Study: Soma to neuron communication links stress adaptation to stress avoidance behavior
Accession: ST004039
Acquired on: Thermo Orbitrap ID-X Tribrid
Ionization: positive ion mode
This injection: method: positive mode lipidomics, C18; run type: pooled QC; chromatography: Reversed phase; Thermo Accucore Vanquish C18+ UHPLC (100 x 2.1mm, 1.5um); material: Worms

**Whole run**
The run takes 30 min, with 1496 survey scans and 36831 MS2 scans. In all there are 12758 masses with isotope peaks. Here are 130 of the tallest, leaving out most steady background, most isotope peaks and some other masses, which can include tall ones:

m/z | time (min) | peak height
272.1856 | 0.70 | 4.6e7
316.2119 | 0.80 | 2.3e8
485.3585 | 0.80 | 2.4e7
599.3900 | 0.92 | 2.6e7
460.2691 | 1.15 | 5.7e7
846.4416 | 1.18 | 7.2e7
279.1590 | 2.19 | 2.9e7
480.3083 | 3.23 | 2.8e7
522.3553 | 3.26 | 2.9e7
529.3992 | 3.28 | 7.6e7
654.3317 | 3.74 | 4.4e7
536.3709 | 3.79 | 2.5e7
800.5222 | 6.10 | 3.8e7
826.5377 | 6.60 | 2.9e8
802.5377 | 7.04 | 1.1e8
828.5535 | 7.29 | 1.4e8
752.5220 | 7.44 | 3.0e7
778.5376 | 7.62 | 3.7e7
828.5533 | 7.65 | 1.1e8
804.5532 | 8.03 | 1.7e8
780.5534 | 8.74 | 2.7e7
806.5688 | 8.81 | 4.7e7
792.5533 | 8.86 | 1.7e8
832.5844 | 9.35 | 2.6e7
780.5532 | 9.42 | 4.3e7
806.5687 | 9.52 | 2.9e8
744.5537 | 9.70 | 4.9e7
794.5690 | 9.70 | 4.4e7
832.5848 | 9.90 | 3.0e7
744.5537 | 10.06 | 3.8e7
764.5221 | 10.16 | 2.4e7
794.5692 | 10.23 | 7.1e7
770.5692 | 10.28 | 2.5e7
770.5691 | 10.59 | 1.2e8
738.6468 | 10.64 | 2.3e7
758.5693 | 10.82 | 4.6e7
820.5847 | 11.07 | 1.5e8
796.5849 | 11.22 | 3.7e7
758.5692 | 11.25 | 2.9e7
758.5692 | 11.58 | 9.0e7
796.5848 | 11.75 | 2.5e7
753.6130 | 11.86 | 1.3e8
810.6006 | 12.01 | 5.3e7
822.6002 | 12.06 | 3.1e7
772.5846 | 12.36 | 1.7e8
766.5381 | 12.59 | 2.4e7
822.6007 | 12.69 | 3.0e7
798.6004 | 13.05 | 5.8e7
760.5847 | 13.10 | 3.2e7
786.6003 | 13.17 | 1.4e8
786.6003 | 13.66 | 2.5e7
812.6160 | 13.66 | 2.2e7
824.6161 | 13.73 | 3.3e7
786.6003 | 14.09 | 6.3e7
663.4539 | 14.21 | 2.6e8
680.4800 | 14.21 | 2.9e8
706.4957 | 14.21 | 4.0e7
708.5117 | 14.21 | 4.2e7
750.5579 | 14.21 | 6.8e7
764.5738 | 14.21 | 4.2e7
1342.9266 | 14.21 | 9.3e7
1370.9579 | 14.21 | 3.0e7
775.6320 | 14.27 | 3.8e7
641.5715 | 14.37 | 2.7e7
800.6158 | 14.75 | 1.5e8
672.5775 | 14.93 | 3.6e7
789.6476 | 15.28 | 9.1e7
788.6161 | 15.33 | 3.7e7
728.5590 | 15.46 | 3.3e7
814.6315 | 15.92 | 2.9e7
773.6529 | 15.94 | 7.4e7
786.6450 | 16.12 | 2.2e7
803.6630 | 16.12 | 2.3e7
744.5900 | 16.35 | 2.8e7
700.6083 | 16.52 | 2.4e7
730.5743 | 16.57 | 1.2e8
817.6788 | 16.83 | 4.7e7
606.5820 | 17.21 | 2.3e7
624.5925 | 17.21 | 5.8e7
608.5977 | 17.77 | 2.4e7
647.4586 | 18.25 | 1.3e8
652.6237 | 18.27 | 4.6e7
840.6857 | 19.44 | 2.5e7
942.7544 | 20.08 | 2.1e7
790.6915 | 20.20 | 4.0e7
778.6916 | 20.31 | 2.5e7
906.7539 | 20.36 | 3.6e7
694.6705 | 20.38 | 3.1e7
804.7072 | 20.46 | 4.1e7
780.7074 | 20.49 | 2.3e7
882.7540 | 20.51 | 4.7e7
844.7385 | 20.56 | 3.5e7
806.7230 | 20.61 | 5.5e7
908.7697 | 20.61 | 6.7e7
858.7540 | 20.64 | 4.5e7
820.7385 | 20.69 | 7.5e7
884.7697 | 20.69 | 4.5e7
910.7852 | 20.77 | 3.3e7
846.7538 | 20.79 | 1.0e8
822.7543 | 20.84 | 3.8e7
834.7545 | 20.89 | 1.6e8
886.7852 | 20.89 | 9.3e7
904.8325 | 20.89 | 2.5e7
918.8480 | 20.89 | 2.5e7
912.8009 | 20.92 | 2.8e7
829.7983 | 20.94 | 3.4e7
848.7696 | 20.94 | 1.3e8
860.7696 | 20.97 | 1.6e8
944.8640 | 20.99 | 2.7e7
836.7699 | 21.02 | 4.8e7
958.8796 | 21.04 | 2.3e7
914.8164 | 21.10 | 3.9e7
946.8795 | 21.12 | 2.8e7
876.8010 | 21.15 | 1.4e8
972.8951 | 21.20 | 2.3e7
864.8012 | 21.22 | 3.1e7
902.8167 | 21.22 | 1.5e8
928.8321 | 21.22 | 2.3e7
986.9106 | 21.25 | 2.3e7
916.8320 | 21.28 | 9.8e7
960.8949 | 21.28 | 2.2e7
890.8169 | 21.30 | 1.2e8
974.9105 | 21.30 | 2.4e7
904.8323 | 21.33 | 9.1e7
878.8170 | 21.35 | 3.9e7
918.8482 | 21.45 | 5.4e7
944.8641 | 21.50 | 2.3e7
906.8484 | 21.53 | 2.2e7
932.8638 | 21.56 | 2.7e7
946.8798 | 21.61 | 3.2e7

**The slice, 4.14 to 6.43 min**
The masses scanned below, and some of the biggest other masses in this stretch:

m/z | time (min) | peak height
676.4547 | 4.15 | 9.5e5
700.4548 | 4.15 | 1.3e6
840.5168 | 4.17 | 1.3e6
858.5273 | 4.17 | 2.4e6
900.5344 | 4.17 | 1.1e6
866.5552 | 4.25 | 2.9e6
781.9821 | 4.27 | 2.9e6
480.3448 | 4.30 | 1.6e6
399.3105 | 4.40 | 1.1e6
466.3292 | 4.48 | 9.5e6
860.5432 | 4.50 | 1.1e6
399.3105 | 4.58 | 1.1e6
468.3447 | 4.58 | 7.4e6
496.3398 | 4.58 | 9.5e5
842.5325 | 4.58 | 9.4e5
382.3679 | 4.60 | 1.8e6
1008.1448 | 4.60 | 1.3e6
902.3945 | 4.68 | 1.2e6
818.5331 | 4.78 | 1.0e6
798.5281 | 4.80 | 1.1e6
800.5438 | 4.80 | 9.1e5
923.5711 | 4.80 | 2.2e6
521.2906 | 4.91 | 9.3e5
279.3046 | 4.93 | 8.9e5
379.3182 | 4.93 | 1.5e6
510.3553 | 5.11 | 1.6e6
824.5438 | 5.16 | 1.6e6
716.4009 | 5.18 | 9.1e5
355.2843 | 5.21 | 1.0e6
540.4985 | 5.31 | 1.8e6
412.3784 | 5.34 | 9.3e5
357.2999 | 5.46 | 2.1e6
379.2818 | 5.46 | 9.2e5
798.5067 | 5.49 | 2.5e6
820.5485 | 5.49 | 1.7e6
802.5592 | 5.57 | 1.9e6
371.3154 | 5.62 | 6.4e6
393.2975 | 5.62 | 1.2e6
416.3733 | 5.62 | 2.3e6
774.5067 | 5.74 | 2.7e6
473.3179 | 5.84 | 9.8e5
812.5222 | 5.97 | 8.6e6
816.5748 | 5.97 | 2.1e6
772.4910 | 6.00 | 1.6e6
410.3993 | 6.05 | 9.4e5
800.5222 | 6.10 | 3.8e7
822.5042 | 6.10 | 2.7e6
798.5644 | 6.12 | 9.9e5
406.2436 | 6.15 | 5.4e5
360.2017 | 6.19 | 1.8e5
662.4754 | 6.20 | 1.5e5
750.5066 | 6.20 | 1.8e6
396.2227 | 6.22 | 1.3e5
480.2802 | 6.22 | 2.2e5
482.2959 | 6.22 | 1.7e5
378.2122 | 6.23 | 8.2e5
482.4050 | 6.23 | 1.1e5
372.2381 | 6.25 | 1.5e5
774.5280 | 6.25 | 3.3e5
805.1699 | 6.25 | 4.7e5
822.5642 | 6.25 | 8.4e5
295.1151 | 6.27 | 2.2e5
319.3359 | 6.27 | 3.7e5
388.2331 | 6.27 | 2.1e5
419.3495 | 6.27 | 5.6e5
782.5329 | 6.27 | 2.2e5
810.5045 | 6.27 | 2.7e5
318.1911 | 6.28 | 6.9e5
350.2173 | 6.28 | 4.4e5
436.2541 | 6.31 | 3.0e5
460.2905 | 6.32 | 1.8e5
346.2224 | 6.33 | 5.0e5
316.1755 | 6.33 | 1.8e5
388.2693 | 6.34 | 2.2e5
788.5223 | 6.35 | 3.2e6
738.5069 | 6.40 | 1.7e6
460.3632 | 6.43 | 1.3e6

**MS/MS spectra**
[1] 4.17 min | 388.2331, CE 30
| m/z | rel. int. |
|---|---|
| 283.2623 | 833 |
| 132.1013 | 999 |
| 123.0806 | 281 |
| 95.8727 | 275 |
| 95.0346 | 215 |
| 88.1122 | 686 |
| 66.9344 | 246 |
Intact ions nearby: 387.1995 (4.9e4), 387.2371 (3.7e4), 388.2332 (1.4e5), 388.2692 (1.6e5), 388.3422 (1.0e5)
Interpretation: Tentative composition C19H34NO7+. Another ion of the same compound would help confirm this. The spectrum may be mixed.
Peak formulas, by exact mass:
  88.1122: C5H14N+
  95.0346: C2H7O4+
  123.0806: C8H11O+
  132.1013: C6H14NO2+

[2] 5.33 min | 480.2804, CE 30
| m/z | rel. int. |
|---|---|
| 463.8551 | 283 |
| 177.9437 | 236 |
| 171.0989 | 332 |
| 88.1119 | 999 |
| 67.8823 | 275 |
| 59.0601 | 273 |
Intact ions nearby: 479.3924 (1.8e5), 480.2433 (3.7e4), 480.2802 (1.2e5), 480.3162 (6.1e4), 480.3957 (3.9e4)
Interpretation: Low-mass fragments fit 88.1119 C5H14N+, 59.0601 C2H7N2+. The spectrum may be mixed.

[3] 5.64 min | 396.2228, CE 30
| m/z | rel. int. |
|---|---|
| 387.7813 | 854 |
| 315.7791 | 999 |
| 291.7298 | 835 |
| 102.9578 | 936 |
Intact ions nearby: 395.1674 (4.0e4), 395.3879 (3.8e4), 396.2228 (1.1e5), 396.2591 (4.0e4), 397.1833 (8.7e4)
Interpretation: Tentative composition C17H34NO9+. Another ion of the same compound would help confirm this. Some main peaks are unassigned, so the spectrum may be mixed.

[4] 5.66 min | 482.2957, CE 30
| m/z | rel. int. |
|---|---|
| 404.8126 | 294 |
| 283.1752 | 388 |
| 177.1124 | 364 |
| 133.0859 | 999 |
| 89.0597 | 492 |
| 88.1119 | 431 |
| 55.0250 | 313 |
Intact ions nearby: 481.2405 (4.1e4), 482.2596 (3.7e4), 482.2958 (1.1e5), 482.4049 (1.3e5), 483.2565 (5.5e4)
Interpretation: Ion formula C22H44NO10+; adduct and structure open.
Peak formulas, by exact mass:
  88.1119: C5H14N+
  89.0597: C4H9O2+
  133.0859: C6H13O3+
  177.1124: C8H17O4+
  283.1752: C12H27O7+

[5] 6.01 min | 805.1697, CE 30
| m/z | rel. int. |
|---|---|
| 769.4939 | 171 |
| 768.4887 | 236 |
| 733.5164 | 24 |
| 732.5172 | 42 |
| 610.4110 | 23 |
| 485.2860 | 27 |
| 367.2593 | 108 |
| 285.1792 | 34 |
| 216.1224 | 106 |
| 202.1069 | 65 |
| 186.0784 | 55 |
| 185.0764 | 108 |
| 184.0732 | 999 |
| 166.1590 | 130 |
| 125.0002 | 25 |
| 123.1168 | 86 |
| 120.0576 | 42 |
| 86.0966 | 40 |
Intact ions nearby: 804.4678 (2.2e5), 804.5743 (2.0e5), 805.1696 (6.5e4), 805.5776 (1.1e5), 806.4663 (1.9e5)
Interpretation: Low-mass fragments fit 166.1590 C11H20N+, 123.1168 C9H15+. The spectrum may be mixed.

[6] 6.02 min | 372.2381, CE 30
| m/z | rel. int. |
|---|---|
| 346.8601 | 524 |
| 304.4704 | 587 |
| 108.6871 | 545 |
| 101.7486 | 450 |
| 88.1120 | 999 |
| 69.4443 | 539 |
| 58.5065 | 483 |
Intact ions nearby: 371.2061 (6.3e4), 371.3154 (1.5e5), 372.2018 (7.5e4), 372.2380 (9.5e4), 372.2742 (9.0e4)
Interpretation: Tentative composition C19H34NO6+. A better scan would help confirm this. Some main peaks are unassigned, so the spectrum may be mixed. The spectrum may be mixed.

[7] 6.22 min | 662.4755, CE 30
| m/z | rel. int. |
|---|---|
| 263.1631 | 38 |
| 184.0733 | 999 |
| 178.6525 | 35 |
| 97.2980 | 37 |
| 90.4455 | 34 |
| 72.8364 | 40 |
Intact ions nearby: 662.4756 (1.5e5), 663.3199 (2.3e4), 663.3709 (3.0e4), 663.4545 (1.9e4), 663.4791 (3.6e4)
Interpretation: Ion formula C35H69NO8P+; adduct and structure open. Class: Glycerophospholipids. A better scan would help confirm this.
Peak formulas, by exact mass:
  184.0733: C5H15NO4P+

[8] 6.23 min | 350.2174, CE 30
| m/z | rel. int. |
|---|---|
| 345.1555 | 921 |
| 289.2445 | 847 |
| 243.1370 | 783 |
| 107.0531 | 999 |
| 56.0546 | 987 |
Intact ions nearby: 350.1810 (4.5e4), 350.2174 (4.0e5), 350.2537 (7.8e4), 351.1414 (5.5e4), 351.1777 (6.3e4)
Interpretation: Tentative composition C16H32NO7+. Another ion of the same compound would help confirm this. Some main peaks are unassigned, so the spectrum may be mixed.

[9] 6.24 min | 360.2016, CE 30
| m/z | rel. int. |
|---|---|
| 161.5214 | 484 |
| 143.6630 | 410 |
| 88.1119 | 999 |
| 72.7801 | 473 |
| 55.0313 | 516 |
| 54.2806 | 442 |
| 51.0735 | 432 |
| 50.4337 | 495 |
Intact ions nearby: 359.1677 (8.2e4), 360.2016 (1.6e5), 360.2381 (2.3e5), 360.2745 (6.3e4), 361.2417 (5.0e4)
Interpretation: Tentative composition C17H30NO7+. Another ion of the same compound would help confirm this. Some main peaks are unassigned, so the spectrum may be mixed. The spectrum may be mixed.

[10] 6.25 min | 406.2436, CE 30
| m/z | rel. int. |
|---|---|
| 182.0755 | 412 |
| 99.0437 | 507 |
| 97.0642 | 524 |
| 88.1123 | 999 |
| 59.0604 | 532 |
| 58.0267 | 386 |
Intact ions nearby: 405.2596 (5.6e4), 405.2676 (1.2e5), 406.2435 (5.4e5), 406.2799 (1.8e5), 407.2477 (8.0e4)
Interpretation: Tentative composition C19H36NO8+. A better scan would help confirm this.
Peak formulas, by exact mass:
  88.1123: C5H14N+
  97.0642: C6H9O+
  99.0437: C5H7O2+

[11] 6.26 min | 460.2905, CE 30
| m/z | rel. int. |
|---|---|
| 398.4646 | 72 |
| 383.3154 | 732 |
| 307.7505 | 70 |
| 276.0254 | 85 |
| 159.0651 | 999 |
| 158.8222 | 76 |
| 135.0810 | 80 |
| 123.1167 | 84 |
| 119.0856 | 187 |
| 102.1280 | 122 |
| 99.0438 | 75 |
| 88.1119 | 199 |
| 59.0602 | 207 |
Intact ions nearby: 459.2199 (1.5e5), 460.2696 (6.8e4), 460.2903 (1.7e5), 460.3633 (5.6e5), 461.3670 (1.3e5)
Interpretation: Tentative composition C23H42NO8+. This spectrum alone may not be enough to confirm it. The spectrum may be mixed.
Peak formulas, by exact mass:
  99.0438: C5H7O2+
  119.0856: C9H11+
  123.1167: C9H15+
  135.0810: C9H11O+
  159.0651: C7H11O4+

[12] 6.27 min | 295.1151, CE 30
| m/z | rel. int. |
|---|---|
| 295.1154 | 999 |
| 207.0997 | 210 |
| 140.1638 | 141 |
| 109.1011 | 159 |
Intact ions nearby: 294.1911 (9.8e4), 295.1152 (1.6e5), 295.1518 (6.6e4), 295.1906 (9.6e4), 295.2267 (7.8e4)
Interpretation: Ion formula C13H20NaO6+; adduct and structure open. Another ion of the same compound would help confirm this.
Peak formulas, by exact mass:
  109.1011: C8H13+
  207.0997: C10H16NaO3+
  295.1154: precursor

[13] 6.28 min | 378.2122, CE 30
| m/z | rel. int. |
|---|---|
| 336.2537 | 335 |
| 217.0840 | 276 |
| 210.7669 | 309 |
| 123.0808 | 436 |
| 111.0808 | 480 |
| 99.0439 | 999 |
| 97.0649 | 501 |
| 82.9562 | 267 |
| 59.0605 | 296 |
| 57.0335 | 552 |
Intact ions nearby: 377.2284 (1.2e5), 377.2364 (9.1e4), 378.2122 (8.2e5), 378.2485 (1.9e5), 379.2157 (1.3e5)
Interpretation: C17H32NO8+; most likely C17H28O8 as [M+NH4]+. No structure assigned. A better scan would help confirm this.
Peak formulas, by exact mass:
  57.0335: C3H5O+
  97.0649: C6H9O+
  99.0439: C5H7O2+
  111.0808: C7H11O+
  123.0808: C8H11O+
Structure candidates for C17H28O8 [M+NH4]+, most likely first:
  C(OCC(COCC1CO1)(COCC1CO1)COCC1CO1)C1CO1: 34%
  CCC(=O)OCC(COC(=O)CC)(COC(=O)CC)COC(=O)CC: 5%
  none of these: 61%

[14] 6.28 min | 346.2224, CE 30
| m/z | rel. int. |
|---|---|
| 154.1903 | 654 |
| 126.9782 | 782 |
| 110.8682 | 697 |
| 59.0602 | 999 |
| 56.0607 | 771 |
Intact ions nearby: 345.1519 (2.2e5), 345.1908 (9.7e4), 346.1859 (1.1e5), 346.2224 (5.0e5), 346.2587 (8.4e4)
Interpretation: Tentative composition C17H32NO6+. A better scan would help confirm this. Some main peaks are unassigned, so the spectrum may be mixed.

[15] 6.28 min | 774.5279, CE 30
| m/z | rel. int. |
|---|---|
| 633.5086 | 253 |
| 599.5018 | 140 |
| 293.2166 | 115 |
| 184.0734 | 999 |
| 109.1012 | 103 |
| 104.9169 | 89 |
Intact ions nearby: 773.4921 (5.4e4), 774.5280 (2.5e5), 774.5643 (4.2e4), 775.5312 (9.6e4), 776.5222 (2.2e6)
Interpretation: Mass differences fit C2H8NO4P to 633.5086. Low-mass fragments fit 109.1012 C8H13+.

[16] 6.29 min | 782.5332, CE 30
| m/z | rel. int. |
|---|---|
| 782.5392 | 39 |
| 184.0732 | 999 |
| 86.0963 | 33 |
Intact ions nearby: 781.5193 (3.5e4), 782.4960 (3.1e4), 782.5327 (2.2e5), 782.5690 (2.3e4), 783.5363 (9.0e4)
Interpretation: Tentative composition C43H77NO9P+.
Peak formulas, by exact mass:
  184.0732: C5H15NO4P+
  782.5392: precursor

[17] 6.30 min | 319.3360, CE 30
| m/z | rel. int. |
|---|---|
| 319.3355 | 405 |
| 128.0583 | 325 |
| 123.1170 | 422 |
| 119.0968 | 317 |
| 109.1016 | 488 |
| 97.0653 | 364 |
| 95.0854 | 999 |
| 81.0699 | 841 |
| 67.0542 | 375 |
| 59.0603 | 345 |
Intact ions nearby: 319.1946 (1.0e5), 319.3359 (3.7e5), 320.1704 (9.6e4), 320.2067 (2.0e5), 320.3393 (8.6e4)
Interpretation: Ion formula C23H43+; adduct and structure open.
Peak formulas, by exact mass:
  67.0542: C5H7+
  81.0699: C6H9+
  95.0854: C7H11+
  109.1016: C8H13+
  123.1170: C9H15+
  319.3355: precursor

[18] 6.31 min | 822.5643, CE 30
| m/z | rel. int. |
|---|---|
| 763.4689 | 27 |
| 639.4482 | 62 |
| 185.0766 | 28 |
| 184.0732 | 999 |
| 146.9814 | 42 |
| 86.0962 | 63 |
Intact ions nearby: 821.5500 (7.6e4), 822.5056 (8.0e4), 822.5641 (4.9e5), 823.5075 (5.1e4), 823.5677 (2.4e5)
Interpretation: Likely the lipid PC 38:6;O (C46H80NO9P, [M+H]+).
Peak formulas, by exact mass:
  86.0962: C5H12N+
  184.0732: C5H15NO4P+

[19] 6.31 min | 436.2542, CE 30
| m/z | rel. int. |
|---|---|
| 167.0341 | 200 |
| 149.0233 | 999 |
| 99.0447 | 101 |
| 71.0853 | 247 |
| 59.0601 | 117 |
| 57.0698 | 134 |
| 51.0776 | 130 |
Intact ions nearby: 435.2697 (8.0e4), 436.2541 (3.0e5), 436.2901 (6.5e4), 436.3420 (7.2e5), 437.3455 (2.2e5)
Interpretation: Low-mass fragments fit 71.0853 C5H11+, 59.0601 C2H7N2+, 57.0698 C4H9+. The spectrum may be mixed.

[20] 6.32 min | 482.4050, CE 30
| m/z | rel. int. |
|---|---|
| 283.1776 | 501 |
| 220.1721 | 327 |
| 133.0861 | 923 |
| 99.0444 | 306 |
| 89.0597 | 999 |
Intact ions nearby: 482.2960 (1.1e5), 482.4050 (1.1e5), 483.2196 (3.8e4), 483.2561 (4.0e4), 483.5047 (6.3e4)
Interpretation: C25H56NO7+; most likely C25H52O7 as [M+NH4]+. No structure assigned. Class: Organooxygen compounds. A better scan would help confirm this. The spectrum may be mixed.
Peak formulas, by exact mass:
  99.0444: C5H7O2+
Structure candidates for C25H52O7 [M+NH4]+, most likely first:
  CCCCCCCCCCCCCOCCOCCOCCOCCOCCOCCO: 25%
  CCCCCCCCCCCC(C)OCCOCCOCCOCCOCCOCCO (in silico): 5%
  none of these: 70%

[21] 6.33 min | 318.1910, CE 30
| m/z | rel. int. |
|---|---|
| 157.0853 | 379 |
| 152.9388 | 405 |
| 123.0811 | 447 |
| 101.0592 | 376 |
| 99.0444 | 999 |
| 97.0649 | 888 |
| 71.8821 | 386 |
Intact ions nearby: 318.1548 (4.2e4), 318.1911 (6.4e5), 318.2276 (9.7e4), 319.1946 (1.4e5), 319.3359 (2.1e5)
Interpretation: Tentative composition C15H28NO6+.
Peak formulas, by exact mass:
  97.0649: C6H9O+
  99.0444: C5H7O2+
  101.0592: C5H9O2+
  123.0811: C8H11O+
  157.0853: C8H13O3+

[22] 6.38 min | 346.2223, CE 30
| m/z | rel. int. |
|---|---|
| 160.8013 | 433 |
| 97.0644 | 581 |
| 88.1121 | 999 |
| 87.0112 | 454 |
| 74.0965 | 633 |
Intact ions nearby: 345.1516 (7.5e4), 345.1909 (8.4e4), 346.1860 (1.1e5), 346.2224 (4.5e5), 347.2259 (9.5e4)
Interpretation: Tentative composition C17H32NO6+.
Peak formulas, by exact mass:
  74.0965: C4H12N+
  88.1121: C5H14N+
  97.0644: C6H9O+

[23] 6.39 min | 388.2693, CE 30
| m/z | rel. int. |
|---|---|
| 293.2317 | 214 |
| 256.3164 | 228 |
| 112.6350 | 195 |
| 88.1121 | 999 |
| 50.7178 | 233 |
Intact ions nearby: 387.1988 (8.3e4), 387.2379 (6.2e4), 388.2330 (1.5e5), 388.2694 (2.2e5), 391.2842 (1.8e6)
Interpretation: Tentative composition C20H38NO6+. A better scan would help confirm this. The spectrum may be mixed.
Peak formulas, by exact mass:
  88.1121: C5H14N+
  293.2317: C15H33O5+

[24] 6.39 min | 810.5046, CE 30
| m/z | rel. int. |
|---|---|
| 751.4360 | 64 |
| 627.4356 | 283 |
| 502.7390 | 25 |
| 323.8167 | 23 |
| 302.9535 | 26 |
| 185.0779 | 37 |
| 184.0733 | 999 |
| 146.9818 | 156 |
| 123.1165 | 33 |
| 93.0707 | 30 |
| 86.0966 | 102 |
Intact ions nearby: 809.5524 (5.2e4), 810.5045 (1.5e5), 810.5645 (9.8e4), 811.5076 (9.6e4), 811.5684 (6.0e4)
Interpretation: A weak lead: PC 34:3;O, C42H78NO9P, [M+K]+. Another ion of the same compound would help confirm this.
Peak formulas, by exact mass:
  86.0966: C5H12N+
  627.4356: C35H64O7P+

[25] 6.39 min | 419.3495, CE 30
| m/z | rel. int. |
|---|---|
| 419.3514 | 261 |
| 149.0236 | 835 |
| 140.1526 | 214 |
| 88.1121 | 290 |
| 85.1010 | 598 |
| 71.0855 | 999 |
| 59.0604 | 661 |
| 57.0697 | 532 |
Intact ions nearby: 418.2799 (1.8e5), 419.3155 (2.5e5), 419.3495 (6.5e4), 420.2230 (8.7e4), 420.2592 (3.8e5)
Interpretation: Low-mass fragments fit 88.1121 C5H14N+, 85.1010 C6H13+, 71.0855 C5H11+, 59.0604 C2H7N2+, 57.0697 C4H9+. The spectrum may be mixed.

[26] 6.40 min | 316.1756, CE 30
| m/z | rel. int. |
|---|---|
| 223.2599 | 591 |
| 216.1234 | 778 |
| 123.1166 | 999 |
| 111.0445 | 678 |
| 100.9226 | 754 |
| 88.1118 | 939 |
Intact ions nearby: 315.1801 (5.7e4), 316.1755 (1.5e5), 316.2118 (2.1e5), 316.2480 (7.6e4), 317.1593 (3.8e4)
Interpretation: Ion formula C15H26NO6+; adduct and structure open. A better scan would help confirm this. The spectrum may be mixed.
Peak formulas, by exact mass:
  88.1118: C5H14N+
  111.0445: C6H7O2+
  123.1166: C9H15+
  216.1234: C10H18NO4+

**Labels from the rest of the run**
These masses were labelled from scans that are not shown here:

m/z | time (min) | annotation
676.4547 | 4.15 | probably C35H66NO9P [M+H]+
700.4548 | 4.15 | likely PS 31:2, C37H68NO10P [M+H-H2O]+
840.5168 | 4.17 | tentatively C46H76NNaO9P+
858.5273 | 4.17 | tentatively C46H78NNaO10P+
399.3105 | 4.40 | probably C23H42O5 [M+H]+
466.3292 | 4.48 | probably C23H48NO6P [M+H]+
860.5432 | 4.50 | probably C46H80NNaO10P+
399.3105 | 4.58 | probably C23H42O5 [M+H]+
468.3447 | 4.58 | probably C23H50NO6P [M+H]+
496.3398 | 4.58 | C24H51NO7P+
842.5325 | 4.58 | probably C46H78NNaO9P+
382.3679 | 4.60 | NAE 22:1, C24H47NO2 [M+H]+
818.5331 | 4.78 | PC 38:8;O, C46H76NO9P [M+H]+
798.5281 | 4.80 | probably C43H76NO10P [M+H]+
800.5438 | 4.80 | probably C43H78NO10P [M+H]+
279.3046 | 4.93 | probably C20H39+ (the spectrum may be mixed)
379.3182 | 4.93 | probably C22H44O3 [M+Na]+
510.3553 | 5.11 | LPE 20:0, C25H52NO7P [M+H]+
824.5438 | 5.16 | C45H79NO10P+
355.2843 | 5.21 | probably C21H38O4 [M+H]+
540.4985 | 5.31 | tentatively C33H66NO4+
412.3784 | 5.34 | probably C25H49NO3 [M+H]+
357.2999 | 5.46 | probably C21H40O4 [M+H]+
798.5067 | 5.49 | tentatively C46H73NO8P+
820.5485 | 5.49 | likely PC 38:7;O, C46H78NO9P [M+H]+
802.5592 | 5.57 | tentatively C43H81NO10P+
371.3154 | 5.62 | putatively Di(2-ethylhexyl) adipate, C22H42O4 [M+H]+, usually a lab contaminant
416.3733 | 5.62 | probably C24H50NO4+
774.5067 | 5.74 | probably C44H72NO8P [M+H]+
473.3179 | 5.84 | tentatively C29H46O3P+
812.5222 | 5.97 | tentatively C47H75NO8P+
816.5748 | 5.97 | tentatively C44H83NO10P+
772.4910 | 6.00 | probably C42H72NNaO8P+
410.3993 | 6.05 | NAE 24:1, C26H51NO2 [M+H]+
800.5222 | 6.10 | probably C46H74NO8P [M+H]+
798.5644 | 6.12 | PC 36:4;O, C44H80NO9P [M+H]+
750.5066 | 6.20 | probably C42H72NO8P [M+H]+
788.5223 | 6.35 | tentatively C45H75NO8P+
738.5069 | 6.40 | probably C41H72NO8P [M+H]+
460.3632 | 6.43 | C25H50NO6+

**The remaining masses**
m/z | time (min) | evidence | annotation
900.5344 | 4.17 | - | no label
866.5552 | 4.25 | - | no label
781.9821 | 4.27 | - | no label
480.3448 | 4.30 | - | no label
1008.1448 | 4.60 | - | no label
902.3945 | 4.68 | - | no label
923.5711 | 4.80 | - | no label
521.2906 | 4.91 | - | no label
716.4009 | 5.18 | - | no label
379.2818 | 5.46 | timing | probably [M+Na]+ of the molecule that gives 357.2999 (C21H40O4)
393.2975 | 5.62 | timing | probably [M+Na]+ of the molecule that gives 371.3154 (putatively Di(2-ethylhexyl) adipate), usually a lab contaminant
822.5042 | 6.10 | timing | probably [M+Na]+ of the molecule that gives 800.5222 (C46H74NO8P)
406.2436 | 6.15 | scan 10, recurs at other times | tentatively C19H36NO8+ (perhaps background, or a peak's tail)
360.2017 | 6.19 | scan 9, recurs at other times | tentatively C17H30NO7+ (the spectrum may be mixed) (perhaps background, or a peak's tail)
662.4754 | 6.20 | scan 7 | probably C35H69NO8P+
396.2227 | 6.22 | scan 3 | tentatively C17H34NO9+ (the spectrum may be mixed)
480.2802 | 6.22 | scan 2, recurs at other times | no label (perhaps background, or a peak's tail)
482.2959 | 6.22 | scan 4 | C22H44NO10+
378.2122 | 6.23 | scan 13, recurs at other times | probably C17H28O8 [M+NH4]+ (perhaps background, or a peak's tail)
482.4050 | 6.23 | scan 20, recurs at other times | probably C25H52O7 [M+NH4]+ (the spectrum may be mixed) (perhaps background, or a peak's tail)
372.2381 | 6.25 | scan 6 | tentatively C19H34NO6+ (the spectrum may be mixed)
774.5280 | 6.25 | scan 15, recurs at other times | no label (perhaps background, or a peak's tail)
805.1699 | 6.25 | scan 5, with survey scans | probably an isotope peak of 804.8353
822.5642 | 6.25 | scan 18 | likely PC 38:6;O, C46H80NO9P [M+H]+
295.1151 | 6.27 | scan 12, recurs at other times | probably C13H20NaO6+ (perhaps background, or a peak's tail)
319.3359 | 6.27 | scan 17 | C23H43+
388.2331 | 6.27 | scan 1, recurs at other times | tentatively C19H34NO7+ (the spectrum may be mixed) (perhaps background, or a peak's tail)
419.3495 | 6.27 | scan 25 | no label
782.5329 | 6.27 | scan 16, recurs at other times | tentatively C43H77NO9P+ (perhaps background, or a peak's tail)
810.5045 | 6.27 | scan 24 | tentatively PC 34:3;O, C42H78NO9P [M+K]+
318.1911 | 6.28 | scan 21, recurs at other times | tentatively C15H28NO6+ (perhaps background, or a peak's tail)
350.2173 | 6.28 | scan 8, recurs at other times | tentatively C16H32NO7+ (the spectrum may be mixed) (perhaps background, or a peak's tail)
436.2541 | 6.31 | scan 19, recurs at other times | no label (perhaps background, or a peak's tail)
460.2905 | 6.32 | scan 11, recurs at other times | tentatively C23H42NO8+ (the spectrum may be mixed) (perhaps background, or a peak's tail)
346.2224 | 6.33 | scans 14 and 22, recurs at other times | tentatively C17H32NO6+ (the spectrum may be mixed) (perhaps background, or a peak's tail)
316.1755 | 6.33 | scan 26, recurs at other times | probably C15H26NO6+ (the spectrum may be mixed) (perhaps background, or a peak's tail)
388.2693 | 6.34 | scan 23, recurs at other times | tentatively C20H38NO6+ (the spectrum may be mixed) (perhaps background, or a peak's tail)

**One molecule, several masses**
- At 5.46 min, 2 masses probably come from one molecule, C21H40O4: 357.2999 [M+H]+ and 379.2818 [M+Na]+.
- At 5.62 min, 2 masses probably come from one molecule, putatively Di(2-ethylhexyl) adipate (C22H42O4), usually a lab contaminant: 371.3154 [M+H]+ and 393.2975 [M+Na]+.
- At 6.10 min, 2 masses probably come from one molecule, C46H74NO8P: 800.5222 [M+H]+ and 822.5042 [M+Na]+.